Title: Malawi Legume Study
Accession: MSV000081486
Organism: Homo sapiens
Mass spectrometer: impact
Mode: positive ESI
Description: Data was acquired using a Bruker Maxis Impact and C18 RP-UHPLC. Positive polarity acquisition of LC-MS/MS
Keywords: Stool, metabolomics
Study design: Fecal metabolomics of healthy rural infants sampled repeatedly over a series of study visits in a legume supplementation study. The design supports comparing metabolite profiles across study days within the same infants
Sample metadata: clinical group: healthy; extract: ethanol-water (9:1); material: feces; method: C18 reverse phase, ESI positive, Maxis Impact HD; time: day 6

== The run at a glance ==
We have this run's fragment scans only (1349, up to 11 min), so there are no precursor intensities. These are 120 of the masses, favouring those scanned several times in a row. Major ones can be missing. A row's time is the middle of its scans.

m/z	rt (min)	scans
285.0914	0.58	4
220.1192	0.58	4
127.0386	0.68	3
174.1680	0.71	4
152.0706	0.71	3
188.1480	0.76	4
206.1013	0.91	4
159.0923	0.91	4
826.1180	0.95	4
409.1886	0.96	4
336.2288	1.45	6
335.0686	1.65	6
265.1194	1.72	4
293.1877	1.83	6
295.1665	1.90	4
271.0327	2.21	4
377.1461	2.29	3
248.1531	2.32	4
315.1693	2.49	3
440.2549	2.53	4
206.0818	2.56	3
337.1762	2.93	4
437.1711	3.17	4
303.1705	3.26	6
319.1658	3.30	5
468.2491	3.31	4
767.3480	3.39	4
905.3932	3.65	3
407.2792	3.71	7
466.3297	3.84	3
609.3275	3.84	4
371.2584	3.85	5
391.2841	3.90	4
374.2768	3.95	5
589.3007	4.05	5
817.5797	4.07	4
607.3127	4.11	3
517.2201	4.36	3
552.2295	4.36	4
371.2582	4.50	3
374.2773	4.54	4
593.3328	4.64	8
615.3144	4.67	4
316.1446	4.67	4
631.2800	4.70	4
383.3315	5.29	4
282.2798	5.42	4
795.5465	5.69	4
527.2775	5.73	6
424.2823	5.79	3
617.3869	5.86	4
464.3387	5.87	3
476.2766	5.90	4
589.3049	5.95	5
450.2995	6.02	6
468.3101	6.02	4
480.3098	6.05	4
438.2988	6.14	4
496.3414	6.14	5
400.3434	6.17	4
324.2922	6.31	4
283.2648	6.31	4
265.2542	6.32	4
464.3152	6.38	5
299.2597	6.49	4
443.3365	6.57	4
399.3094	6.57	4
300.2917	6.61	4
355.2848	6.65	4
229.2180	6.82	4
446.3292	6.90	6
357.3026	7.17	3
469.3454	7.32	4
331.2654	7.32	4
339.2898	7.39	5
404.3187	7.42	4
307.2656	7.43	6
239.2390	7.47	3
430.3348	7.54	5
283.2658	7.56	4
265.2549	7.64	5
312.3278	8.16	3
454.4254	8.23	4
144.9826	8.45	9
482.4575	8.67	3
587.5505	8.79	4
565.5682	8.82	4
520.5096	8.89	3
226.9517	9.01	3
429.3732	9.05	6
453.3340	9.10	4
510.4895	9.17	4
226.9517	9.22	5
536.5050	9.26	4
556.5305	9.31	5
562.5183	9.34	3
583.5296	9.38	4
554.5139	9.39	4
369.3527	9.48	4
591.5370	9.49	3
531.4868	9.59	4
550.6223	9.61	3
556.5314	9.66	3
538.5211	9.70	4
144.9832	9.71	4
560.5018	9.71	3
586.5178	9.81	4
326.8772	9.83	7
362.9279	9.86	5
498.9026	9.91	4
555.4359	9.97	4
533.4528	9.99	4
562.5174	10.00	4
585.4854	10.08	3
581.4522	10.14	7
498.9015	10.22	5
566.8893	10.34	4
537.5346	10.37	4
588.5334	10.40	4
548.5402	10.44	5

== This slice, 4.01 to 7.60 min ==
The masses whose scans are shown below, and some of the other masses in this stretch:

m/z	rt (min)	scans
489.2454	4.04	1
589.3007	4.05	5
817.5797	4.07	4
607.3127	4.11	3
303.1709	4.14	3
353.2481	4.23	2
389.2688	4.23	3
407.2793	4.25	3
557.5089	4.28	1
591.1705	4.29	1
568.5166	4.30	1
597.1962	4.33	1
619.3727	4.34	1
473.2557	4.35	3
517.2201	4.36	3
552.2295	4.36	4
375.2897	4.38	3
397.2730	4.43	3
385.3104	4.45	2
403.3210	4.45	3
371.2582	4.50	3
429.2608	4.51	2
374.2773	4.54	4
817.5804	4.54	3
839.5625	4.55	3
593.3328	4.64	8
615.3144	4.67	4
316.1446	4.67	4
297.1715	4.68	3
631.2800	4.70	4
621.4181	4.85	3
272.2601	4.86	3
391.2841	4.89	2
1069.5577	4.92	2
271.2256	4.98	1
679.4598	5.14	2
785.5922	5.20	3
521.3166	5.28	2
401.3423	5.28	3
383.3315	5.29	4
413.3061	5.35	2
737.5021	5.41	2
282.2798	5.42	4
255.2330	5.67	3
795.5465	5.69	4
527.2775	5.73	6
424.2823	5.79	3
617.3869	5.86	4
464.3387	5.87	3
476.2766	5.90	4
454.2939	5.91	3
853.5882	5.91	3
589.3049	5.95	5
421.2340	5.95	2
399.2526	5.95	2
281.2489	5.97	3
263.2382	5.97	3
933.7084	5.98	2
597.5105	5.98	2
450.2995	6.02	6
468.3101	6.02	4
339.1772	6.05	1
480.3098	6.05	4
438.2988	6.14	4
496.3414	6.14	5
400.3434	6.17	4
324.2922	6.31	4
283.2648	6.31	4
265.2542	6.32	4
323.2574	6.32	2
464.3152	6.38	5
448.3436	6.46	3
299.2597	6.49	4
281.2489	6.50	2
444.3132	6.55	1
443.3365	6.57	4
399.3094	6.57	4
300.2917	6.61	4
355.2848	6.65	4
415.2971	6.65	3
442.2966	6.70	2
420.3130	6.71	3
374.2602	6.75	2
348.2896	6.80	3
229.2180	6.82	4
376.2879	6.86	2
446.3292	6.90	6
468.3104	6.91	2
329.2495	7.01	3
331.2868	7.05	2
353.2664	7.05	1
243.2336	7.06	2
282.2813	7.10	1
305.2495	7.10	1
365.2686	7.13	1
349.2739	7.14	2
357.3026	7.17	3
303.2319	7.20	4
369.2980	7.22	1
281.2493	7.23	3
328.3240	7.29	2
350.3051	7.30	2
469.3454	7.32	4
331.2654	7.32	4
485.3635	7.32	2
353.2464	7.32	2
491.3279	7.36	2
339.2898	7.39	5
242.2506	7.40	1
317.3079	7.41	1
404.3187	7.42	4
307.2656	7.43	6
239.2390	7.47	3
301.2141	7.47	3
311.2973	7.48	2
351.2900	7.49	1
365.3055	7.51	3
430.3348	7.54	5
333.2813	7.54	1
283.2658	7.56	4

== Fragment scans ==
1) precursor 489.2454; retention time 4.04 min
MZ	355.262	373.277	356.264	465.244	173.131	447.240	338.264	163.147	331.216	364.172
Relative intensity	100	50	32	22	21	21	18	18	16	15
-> Unknown.

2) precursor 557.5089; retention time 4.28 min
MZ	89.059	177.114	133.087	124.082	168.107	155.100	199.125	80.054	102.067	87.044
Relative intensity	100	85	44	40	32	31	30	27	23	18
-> By mass alone: 89.059 C4H9O2+, 87.044 C4H7O2+.

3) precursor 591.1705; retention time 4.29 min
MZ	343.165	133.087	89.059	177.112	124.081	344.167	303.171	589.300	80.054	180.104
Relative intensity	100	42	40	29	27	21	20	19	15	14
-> Tentative composition C26H32NaO14+. Estimated probability 0.55.
Peak formulas, by exact mass: 343.165 C22H24NaO2+; 303.171 C20H24NaO+; 177.112 C8H17O4+; 133.087 C6H13O3+; 89.059 C4H9O2+

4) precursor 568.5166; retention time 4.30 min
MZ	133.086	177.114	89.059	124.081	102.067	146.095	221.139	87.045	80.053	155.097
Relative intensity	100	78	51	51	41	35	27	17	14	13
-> By mass alone: 89.059 C4H9O2+, 87.045 C4H7O2+.

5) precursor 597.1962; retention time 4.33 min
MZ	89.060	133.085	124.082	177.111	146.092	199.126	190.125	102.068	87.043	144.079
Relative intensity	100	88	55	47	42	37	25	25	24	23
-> By mass alone: 89.060 C4H9O2+, 87.043 C4H7O2+.

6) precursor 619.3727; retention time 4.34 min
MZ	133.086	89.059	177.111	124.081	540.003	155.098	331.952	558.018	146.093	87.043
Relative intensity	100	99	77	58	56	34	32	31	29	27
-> By mass alone: 89.059 C4H9O2+, 87.043 C4H7O2+.

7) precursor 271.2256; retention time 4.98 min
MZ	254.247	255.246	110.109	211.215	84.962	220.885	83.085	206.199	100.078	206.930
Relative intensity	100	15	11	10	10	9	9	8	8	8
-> Tentative composition C16H31O3+. This scan alone may not settle the call. Some main peaks are unassigned, so the spectrum may be mixed.

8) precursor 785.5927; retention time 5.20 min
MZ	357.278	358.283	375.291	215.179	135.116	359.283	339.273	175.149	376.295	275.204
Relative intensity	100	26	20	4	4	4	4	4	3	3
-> The ion is C48H81O8+. Estimated probability 1.00. Likely class: Steroids and steroid derivatives.
Peak formulas, by exact mass: 375.291 C24H39O3+; 357.278 C24H37O2+; 215.179 C16H23+; 135.116 C10H15+

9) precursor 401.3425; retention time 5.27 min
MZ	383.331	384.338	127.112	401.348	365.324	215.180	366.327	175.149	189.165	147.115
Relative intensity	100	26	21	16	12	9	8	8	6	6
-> The ion is C27H45O2+. Estimated probability 1.00. Likely class: Steroids and steroid derivatives.
Peak formulas, by exact mass: 383.331 C27H43O+ loss of H2O; 365.324 C27H41+ loss of 2 H2O; 215.180 C16H23+; 189.165 C14H21+; 175.149 C13H19+; 127.112 C8H15O+

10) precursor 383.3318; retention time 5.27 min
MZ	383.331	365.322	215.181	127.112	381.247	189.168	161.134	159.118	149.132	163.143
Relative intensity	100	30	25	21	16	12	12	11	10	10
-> The ion is C27H43O+. Estimated probability 0.97.
Peak formulas, by exact mass: 383.331 precursor; 365.322 C27H41+ loss of H2O; 215.181 C16H23+; 161.134 C12H17+; 159.118 C12H15+; 149.132 C11H17+; 127.112 C8H15O+

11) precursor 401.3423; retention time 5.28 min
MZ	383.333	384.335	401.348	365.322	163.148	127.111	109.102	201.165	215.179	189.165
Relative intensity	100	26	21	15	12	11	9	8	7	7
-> The ion is C27H45O2+. Estimated probability 0.99.
Structure candidates for C27H44O2 [M+H]+, most likely first: 24-oxocholesterol (LMST01010133), CC(C)C(=O)CCC(C)C1CCC2C3CC=C4CC(O)CCC4(C)C3CCC12C (12%); CC(CO)C(=O)CCC(C)C1CCC2C3CC=C4CCCCC4(C)C3CCC12C (8%); other (80%)
Peak formulas, by exact mass: 383.333 C27H43O+ loss of H2O; 365.322 C27H41+ loss of 2 H2O; 215.179 C16H23+; 201.165 C15H21+; 189.165 C14H21+; 163.148 C12H19+; 127.111 C8H15O+; 109.102 C8H13+

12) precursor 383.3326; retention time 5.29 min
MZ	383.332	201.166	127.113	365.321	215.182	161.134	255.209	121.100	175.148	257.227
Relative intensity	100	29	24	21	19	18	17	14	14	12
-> The ion is C27H43O+. Estimated probability 0.96.
Peak formulas, by exact mass: 383.332 precursor; 365.321 C27H41+ loss of H2O; 257.227 C19H29+; 215.182 C16H23+; 201.166 C15H21+; 175.148 C13H19+; 161.134 C12H17+; 127.113 C8H15O+

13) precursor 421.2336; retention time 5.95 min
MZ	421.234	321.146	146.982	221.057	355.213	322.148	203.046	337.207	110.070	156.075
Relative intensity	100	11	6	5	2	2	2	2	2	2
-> [M+Na]+ of C18H39O7P. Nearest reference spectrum Tri(butoxyethyl)phosphate, CCCCOCCOP(=O)(OCCOCCCC)OCCOCCCC; the fit is partial, so an isomer is as likely.
Peak formulas, by exact mass: 421.234 precursor; 321.146 C12H27NaO6P+; 146.982 C2H5NaO4P+

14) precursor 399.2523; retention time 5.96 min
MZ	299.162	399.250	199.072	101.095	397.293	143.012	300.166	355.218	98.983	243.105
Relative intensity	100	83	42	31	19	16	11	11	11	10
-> Appears at about the same time as scan 13, and together they fit one molecule, C18H39O7P, as [M+Na]+ there and [M+H]+ here. [M+H]+ of C18H39O7P; probably Tri(butoxyethyl)phosphate, CCCCOCCOP(=O)(OCCOCCCC)OCCOCCCC or a near isomer. Estimated probability 0.88.
Structure candidates for C18H39O7P [M+H]+, most likely first: Tri(butoxyethyl)phosphate, CCCCOCCOP(=O)(OCCOCCCC)OCCOCCCC (60%); tris[1-(2-methylpropoxy)ethyl] phosphate, CC(C)COC(C)OP(=O)(OC(C)OCC(C)C)OC(C)OCC(C)C (17%); other (23%)
Peak formulas, by exact mass: 399.250 precursor; 299.162 C12H28O6P+; 101.095 C6H13O+; 98.983 H4O4P+

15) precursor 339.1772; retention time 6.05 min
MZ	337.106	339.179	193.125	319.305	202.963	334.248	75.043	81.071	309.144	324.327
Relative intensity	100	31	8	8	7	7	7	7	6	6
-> By mass alone: 81.071 C6H9+, 75.043 C3H7O2+.

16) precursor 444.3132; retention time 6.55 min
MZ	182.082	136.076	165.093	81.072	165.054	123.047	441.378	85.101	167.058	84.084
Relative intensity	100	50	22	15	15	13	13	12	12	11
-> The ion is C27H42NO4+. Estimated probability 0.91.
Peak formulas, by exact mass: 182.082 C9H12NO3+; 165.093 C10H13O2+; 165.054 C9H9O3+; 136.076 C8H10NO+; 85.101 C6H13+

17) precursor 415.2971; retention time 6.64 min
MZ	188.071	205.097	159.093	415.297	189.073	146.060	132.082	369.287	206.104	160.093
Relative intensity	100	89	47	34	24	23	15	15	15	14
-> C25H38N2O3, [M+H]+: Trp-C14:0 or an isomer (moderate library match). c1ccc2c(CC(NC(=O)CCCCCCCCCCCCC)C(=O)O)c[nH]c2c1 Chain isomers are possible.
Peak formulas, by exact mass: 415.297 precursor; 205.097 C11H13N2O2+; 188.071 C11H10NO2+; 159.093 C10H11N2+; 146.060 C9H8NO+; 132.082 C9H10N+

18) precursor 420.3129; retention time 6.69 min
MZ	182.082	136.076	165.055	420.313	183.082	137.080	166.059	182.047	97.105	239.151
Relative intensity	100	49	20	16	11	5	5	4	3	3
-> Tentative: Tyr-C16:0 (C25H41NO4, [M+H]+), CCCCCCCCCCCCCCCC(=O)NC(Cc1ccc(O)cc1)C(=O)O, or a close isomer. The spectrum does not place double bonds or branches.
Peak formulas, by exact mass: 420.313 precursor; 183.082 C13H11O+; 182.082 C9H12NO3+; 165.055 C9H9O3+; 136.076 C8H10NO+

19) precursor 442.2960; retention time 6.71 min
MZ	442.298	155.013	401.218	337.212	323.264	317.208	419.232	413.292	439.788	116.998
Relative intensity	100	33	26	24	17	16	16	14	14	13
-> Appears at about the same time as scan 18, and the two masses fit one molecule, C25H41NO4, as [M+H]+ there and [M+Na]+ here. [M+Na]+ of C25H41NO4; a weak lead is Tyr-C16:0, CCCCCCCCCCCCCCCC(=O)NC(Cc1ccc(O)cc1)C(=O)O or something close to it. Another ion of the same compound would help confirm this. Estimated probability 0.59.
Peak formulas, by exact mass: 442.298 precursor; 337.212 C21H30NaO2+; 317.208 C18H30NaO3+

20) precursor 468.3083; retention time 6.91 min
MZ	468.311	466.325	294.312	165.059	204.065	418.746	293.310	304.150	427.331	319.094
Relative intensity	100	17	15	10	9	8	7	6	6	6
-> The ion is C27H43NNaO4+. Another ion of the same compound would help confirm this.

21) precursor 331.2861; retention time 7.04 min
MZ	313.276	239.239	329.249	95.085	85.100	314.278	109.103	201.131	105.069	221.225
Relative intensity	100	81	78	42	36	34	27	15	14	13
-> A weak lead: MG 16:0, C19H38O4, [M+H]+. Estimated probability 0.63.
Peak formulas, by exact mass: 313.276 C19H37O3+ loss of H2O; 239.239 C16H31O+ loss of C3H8O3; 221.225 C16H29+; 109.103 C8H13+; 105.069 C8H9+; 95.085 C7H11+

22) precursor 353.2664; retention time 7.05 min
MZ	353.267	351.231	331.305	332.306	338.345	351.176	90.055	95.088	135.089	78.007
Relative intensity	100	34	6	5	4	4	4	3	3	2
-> Appears at about the same time as scan 21, and the two masses fit one molecule, C19H38O4, as [M+H]+ there and [M+Na]+ here. That would make the ion C19H38NaO4+.

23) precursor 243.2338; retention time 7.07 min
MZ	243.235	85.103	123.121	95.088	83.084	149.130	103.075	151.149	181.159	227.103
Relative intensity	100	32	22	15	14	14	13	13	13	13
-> The ion is C15H31O2+. This scan alone may not settle the call.

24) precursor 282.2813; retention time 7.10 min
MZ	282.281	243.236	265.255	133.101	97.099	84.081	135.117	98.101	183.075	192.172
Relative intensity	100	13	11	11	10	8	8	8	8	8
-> The ion is C18H36NO+. This scan alone may not settle the call.

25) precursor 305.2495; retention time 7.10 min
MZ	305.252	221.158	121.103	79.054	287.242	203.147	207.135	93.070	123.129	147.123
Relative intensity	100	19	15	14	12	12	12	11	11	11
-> By mass alone: 93.070 C7H9+.

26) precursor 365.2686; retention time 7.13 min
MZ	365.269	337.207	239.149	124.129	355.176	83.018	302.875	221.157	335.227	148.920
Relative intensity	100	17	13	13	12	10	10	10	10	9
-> Tentative composition C22H37O4+. This scan alone may not settle the call.

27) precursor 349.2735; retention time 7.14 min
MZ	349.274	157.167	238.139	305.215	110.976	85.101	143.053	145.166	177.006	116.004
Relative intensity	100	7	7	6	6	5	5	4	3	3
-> Tentative composition C22H37O3+. This scan alone may not settle the call.

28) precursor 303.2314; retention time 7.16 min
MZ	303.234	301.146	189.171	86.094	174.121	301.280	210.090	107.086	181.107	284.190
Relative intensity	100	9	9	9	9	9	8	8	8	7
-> Tentative composition C20H31O2+. This scan alone may not settle the call.

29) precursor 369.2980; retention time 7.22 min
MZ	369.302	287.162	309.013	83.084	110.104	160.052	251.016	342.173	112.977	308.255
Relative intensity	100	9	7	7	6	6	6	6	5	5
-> Tentative composition C22H41O4+. This scan alone may not settle the call.

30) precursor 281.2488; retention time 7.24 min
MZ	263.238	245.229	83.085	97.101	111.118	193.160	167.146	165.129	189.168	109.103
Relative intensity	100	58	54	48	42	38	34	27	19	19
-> Ion C18H33O2+, likely [M+H]+ of C18H32O2; structure open. Estimated probability 0.81.
Peak formulas, by exact mass: 263.238 C18H31O+ loss of H2O; 245.229 C18H29+ loss of 2 H2O; 193.160 C13H21O+ loss of C5H12O; 165.129 C11H17O+; 111.118 C8H15+; 109.103 C8H13+; 97.101 C7H13+; 83.085 C6H11+

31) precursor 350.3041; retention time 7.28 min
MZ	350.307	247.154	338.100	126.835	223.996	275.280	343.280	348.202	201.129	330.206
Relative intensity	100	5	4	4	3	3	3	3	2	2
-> Tentative composition C22H40NO2+. This scan alone may not settle the call.

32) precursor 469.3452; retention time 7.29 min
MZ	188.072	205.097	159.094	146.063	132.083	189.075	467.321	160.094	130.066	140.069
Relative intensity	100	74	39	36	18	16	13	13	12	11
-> A weak lead: FA 18:1 amide of tryptophan, C29H44N2O3, [M+H]+. This scan alone may not settle the call. Estimated probability 0.69.
Peak formulas, by exact mass: 205.097 C11H13N2O2+; 188.072 C11H10NO2+; 130.066 C9H8N+

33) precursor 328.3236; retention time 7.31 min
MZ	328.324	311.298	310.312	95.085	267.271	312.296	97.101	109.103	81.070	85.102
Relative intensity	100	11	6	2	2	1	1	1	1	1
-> [M+H]+ of C20H41NO2; a weak lead is NAE 18:0, CCCCCCCCCCCCCCCCCC(=O)NCCO or something close to it. Estimated probability 0.69. Likely class: Organonitrogen compounds.
Peak formulas, by exact mass: 328.324 precursor; 311.298 C20H39O2+ loss of NH3; 310.312 C20H40NO+ loss of H2O; 267.271 C18H35O+ loss of C2H7NO; 97.101 C7H13+; 95.085 C7H11+; 85.102 C6H13+; 81.070 C6H9+

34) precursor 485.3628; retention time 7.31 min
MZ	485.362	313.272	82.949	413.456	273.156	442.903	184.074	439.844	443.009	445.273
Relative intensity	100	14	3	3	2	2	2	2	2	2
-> Tentative composition C31H49O4+. This scan alone may not settle the call.

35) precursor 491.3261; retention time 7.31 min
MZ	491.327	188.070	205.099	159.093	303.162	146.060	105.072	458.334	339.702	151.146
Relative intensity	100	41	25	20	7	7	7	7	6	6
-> Elutes with scan 32, and the two masses fit one molecule, C29H44N2O3, as [M+H]+ there and [M+Na]+ here. The ion is then C29H44N2NaO3+.
Peak formulas, by exact mass: 491.327 precursor; 159.093 C10H11N2+; 146.060 C9H8NO+

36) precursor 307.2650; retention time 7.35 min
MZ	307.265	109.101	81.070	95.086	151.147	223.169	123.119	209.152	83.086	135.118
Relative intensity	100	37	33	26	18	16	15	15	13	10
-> Ion C20H35O2+, likely [M+H]+ of C20H34O2; structure open. Estimated probability 0.78.
Peak formulas, by exact mass: 307.265 precursor; 223.169 C14H23O2+ loss of C6H12; 209.152 C13H21O2+ loss of C7H14; 135.118 C10H15+; 109.101 C8H13+; 95.086 C7H11+; 83.086 C6H11+; 81.070 C6H9+

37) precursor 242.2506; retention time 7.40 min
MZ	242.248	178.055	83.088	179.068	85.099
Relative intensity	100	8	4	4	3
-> Tentative composition C15H32NO+. This scan alone may not settle the call.

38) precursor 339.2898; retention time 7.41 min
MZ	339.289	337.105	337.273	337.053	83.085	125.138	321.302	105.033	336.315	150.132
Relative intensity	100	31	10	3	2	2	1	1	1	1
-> Tentative composition C21H39O3+. This scan alone may not settle the call.

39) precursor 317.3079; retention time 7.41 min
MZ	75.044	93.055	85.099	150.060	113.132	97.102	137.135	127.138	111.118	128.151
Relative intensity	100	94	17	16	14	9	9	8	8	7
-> Lipid MG O-16:0 (C19H40O3, [M+H]+); chains and positions are not fixed. Estimated probability 0.90.
Peak formulas, by exact mass: 113.132 C8H17+; 111.118 C8H15+; 97.102 C7H13+; 93.055 C3H9O3+; 75.044 C3H7O2+

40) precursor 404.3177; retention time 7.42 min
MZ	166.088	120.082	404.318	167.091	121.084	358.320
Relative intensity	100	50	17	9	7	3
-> [M+H]+ of C25H41NO3; probably Phe-C16:0, CCCCCCCCCCCCCCCC(=O)NC(Cc1ccccc1)C(=O)O or a near isomer. Estimated probability 0.89.
Peak formulas, by exact mass: 404.318 precursor; 166.088 C9H12NO2+; 120.082 C8H10N+

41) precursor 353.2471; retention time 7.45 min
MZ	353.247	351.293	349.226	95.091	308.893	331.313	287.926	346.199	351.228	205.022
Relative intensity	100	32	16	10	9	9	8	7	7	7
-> The ion is C22H34NaO2+. Another ion of the same compound would help confirm this.

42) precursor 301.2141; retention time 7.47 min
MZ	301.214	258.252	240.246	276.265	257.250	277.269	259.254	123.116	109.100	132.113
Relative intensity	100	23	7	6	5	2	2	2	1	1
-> Tentative composition C20H29O2+. This scan alone may not settle the call.

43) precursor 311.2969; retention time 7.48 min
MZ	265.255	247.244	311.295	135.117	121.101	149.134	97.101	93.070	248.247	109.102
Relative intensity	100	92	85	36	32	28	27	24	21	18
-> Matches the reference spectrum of FA 18:1 ethyl ester: C20H38O2, ion [M+H]+.
Peak formulas, by exact mass: 311.295 precursor; 265.255 C18H33O+ loss of C2H6O; 247.244 C18H31+; 149.134 C11H17+; 135.117 C10H15+; 121.101 C9H13+; 109.102 C8H13+; 97.101 C7H13+; 93.070 C7H9+

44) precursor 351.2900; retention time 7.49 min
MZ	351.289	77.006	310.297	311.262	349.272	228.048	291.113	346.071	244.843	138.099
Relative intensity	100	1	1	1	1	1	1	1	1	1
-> Tentative composition C20H40NaO3+. Another ion of the same compound would help confirm this.

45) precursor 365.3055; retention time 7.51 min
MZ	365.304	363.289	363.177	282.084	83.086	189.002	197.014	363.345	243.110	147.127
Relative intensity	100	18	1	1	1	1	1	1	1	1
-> Tentative composition C23H41O3+. This scan alone may not settle the call.

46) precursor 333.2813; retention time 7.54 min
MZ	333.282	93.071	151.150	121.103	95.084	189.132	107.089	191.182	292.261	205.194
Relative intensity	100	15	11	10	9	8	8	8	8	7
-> Appears at about the same time as scan 43, and together they fit one molecule, C20H38O2, as [M+H]+ there and [M+Na]+ here. Going by this scan only: Tentative composition C22H37O2+.

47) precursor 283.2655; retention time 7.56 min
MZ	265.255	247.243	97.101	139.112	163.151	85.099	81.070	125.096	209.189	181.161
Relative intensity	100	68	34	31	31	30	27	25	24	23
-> Ion C18H35O2+, likely [M+H]+ of C18H34O2; structure open. Estimated probability 0.85.
Peak formulas, by exact mass: 265.255 C18H33O+ loss of H2O; 247.243 C18H31+ loss of 2 H2O; 209.189 C14H25O+ loss of C4H10O; 181.161 C12H21O+; 139.112 C9H15O+; 125.096 C8H13O+; 97.101 C7H13+; 81.070 C6H9+

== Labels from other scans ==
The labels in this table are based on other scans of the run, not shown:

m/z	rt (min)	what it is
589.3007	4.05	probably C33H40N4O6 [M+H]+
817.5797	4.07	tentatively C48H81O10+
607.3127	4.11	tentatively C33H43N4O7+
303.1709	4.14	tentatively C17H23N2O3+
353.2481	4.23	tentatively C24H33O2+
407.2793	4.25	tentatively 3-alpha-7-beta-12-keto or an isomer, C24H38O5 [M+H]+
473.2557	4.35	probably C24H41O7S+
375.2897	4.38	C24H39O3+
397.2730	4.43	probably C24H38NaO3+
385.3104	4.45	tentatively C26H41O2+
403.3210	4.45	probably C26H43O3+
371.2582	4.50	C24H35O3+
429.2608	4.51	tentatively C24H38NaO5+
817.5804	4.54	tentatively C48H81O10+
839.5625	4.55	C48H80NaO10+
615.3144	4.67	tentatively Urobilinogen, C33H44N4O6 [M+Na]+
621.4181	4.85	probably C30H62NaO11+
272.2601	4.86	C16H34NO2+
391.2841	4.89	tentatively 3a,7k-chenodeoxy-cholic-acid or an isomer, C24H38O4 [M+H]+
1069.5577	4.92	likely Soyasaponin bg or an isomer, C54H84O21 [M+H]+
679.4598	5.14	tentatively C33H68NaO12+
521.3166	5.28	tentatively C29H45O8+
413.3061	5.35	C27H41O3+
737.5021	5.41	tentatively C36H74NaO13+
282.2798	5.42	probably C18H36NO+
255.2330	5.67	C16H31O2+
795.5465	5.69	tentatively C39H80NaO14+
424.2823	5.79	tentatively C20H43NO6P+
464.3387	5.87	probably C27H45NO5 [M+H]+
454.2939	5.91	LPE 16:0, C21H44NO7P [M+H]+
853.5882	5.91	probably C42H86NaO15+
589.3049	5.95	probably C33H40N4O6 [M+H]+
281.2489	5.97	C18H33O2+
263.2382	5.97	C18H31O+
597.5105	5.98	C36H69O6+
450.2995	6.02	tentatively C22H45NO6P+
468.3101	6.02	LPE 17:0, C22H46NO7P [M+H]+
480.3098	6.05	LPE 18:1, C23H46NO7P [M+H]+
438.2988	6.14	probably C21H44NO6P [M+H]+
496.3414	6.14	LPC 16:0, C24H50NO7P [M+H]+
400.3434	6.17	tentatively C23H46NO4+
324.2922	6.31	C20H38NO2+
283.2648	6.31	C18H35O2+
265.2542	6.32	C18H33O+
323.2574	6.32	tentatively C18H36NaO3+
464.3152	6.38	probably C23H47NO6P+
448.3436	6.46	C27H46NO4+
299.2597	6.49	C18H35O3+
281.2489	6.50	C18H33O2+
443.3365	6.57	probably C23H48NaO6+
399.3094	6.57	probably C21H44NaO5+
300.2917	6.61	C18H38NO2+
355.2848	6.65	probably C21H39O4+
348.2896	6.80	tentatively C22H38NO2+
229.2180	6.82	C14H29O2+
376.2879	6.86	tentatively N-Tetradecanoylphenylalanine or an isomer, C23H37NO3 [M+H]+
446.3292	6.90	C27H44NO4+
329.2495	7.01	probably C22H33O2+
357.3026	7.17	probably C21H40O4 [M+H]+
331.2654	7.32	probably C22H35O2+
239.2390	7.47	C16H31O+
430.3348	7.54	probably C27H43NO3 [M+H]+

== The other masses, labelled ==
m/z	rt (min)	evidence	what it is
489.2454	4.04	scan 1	unassigned
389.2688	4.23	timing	probably [M+H-H2O]+ of the molecule that gives 407.2793 (tentatively 3-alpha-7-beta-12-keto or an isomer)
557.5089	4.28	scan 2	unassigned
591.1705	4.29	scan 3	tentatively C26H32NaO14+
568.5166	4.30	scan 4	unassigned
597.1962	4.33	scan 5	unassigned
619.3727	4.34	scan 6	unassigned
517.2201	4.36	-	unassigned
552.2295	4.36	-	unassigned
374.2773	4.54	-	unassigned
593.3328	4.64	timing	probably [M+H]+ of the molecule that gives 615.3144 (tentatively Urobilinogen)
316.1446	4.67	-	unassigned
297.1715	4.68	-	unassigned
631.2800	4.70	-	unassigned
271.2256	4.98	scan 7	tentatively C16H31O3+ (the spectrum may be mixed)
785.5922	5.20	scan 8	C48H81O8+
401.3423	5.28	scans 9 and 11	C27H45O2+
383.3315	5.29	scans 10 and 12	C27H43O+
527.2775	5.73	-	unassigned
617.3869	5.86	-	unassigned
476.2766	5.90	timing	probably [M+Na]+ of the molecule that gives 454.2939 (LPE 16:0)
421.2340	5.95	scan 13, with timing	probably [M+Na]+ of the molecule that gives 399.2526 (likely Tri(butoxyethyl)phosphate or an isomer), usually a lab contaminant
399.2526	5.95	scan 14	likely Tri(butoxyethyl)phosphate or an isomer, C18H39O7P [M+H]+, usually a lab contaminant
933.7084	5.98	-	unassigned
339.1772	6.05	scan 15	unassigned
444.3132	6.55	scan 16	C27H42NO4+
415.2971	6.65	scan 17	tentatively Trp-C14:0 or an isomer, C25H38N2O3 [M+H]+
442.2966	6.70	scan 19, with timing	probably [M+Na]+ of the molecule that gives 420.3130 (tentatively Tyr-C16:0 or an isomer)
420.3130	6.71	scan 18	tentatively Tyr-C16:0 or an isomer, C25H41NO4 [M+H]+
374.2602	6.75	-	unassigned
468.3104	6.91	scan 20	probably C27H43NNaO4+
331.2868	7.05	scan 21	tentatively MG 16:0, C19H38O4 [M+H]+
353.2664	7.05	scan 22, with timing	probably [M+Na]+ of the molecule that gives 331.2868 (tentatively MG 16:0)
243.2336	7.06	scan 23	probably C15H31O2+
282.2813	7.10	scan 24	probably C18H36NO+
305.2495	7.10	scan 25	unassigned
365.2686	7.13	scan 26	tentatively C22H37O4+
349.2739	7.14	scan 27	tentatively C22H37O3+
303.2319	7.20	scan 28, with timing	tentatively C20H31O2+, though it may just be [M+Na]+ of the molecule that gives 281.2493 (C18H32O2)
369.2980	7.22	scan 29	tentatively C22H41O4+
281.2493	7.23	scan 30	probably C18H32O2 [M+H]+
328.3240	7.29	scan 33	tentatively NAE 18:0 or an isomer, C20H41NO2 [M+H]+
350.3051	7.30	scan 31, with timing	tentatively C22H40NO2+, though it may just be [M+Na]+ of the molecule that gives 328.3240 (tentatively NAE 18:0 or an isomer)
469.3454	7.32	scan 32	tentatively FA 18:1 amide of tryptophan, C29H44N2O3 [M+H]+
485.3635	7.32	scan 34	tentatively C31H49O4+
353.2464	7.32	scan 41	probably C22H34NaO2+
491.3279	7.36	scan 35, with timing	probably [M+Na]+ of the molecule that gives 469.3454 (tentatively FA 18:1 amide of tryptophan)
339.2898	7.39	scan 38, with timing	tentatively C21H39O3+, though it may just be [M+Na]+ of the molecule that gives 317.3079 (MG O-16:0)
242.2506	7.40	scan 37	tentatively C15H32NO+
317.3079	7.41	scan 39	MG O-16:0, C19H40O3 [M+H]+
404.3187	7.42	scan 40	likely Phe-C16:0 or an isomer, C25H41NO3 [M+H]+
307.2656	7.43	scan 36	probably C20H34O2 [M+H]+
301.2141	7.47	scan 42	tentatively C20H29O2+
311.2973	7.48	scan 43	putatively FA 18:1 ethyl ester, C20H38O2 [M+H]+
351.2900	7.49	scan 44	tentatively C20H40NaO3+
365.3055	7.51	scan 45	tentatively C23H41O3+
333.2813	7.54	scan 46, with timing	tentatively C22H37O2+, though it may just be [M+Na]+ of the molecule that gives 311.2973 (putatively FA 18:1 ethyl ester)
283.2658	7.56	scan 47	probably C18H34O2 [M+H]+

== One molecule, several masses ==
- At 4.25 min, 2 masses probably come from one molecule, tentatively 3-alpha-7-beta-12-keto or an isomer (C24H38O5): 407.2793 [M+H]+ and 389.2688 [M+H-H2O]+.
- At 4.67 min, 2 masses probably come from one molecule, tentatively Urobilinogen (C33H44N4O6): 615.3144 [M+Na]+ and 593.3328 [M+H]+.
- At 5.91 min, 2 masses probably come from one molecule, LPE 16:0 (C21H44NO7P): 454.2939 [M+H]+ and 476.2766 [M+Na]+.
- At 5.95 min, 2 masses probably come from one molecule, likely Tri(butoxyethyl)phosphate or an isomer (C18H39O7P), usually a lab contaminant: 399.2526 [M+H]+ and 421.2340 [M+Na]+.
- At 6.71 min, 2 masses probably come from one molecule, tentatively Tyr-C16:0 or an isomer (C25H41NO4): 420.3130 [M+H]+ and 442.2966 [M+Na]+.
- At 7.05 min, 2 masses probably come from one molecule, tentatively MG 16:0 (C19H38O4): 331.2868 [M+H]+ and 353.2664 [M+Na]+.
- At 7.32 min, 2 masses probably come from one molecule, tentatively FA 18:1 amide of tryptophan (C29H44N2O3): 469.3454 [M+H]+ and 491.3279 [M+Na]+.